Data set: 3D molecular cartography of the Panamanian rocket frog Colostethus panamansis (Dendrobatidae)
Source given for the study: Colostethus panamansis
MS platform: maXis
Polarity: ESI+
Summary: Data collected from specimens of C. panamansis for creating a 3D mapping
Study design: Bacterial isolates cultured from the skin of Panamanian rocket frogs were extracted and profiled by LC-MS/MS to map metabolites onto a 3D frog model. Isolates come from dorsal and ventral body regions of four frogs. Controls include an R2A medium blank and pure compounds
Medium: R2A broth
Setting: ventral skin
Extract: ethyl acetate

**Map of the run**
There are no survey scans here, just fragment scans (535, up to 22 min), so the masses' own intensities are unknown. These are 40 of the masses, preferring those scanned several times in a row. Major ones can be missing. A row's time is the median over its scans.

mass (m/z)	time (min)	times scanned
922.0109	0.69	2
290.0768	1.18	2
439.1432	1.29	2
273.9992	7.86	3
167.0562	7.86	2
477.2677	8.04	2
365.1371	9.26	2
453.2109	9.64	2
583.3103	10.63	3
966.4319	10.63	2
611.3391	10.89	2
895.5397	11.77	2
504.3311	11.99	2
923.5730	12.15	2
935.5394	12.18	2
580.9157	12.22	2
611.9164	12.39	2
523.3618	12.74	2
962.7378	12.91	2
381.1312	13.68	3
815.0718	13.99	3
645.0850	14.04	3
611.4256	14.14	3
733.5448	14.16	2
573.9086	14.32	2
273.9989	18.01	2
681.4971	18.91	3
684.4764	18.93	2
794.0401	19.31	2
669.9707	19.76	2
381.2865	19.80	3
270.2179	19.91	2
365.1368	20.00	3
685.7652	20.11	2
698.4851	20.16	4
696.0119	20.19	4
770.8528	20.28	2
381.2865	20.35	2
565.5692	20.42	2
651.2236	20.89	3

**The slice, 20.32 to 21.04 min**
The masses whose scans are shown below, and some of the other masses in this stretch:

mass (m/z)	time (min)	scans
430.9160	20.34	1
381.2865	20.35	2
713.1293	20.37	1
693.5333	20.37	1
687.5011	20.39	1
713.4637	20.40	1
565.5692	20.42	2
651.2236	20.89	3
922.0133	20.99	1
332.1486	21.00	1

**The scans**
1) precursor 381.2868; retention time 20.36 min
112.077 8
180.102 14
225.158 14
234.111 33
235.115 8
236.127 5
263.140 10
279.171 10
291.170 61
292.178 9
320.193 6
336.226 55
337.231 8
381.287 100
Ion C20H37N4O3+, likely [M+H]+ of C20H36N4O3; structure open.

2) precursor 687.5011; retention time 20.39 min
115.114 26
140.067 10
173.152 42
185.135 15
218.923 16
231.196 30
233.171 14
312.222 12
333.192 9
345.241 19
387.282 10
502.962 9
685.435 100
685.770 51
Formula: undetermined. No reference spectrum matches.

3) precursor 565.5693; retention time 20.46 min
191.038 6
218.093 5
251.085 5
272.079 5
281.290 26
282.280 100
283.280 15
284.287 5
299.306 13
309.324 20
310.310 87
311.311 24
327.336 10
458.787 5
Tentatively N-[2-(hexadecanoylamino)ethyl]octadecanamide, CCCCCCCCCCCCCCCCCC(=O)NCCNC(=O)CCCCCCCCCCCCCCC or a related isomer (C36H72N2O2, [M+H]+).
Fragment ions: 282.280: C18H36NO+ | 299.306: C18H39N2O+ | 309.324: C20H41N2+ | 310.310: C20H40NO+ | 327.336: C20H43N2O+

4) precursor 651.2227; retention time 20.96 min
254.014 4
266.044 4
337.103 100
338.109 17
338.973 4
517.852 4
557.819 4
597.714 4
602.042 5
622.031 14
[2M+Na]+ of C18H18O5, probably Diethylene glycol dibenzoate, O=C(OCCOCCOC(=O)c1ccccc1)c1ccccc1. Another ion of the same compound would help confirm this.

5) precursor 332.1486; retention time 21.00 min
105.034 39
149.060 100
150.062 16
Ion formula probably C18H22NO5+. Another ion of the same compound would help confirm this.
Fragment ions: 105.034: C7H5O+ | 149.060: C9H9O2+

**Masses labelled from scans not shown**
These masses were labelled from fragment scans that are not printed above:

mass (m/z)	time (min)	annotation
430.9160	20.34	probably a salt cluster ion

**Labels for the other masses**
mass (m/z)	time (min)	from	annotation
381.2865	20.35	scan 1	probably C20H36N4O3 [M+H]+
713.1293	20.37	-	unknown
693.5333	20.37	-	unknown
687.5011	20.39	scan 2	unknown
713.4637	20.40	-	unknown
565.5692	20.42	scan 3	tentatively N-[2-(hexadecanoylamino)ethyl]octadecanamide or an isomer, C36H72N2O2 [M+H]+, usually a lab contaminant
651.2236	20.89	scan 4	likely Diethylene glycol dibenzoate, C18H18O5 [2M+Na]+, usually a lab contaminant
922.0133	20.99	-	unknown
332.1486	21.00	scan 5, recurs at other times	tentatively C18H22NO5+ (perhaps background, or a peak's tail)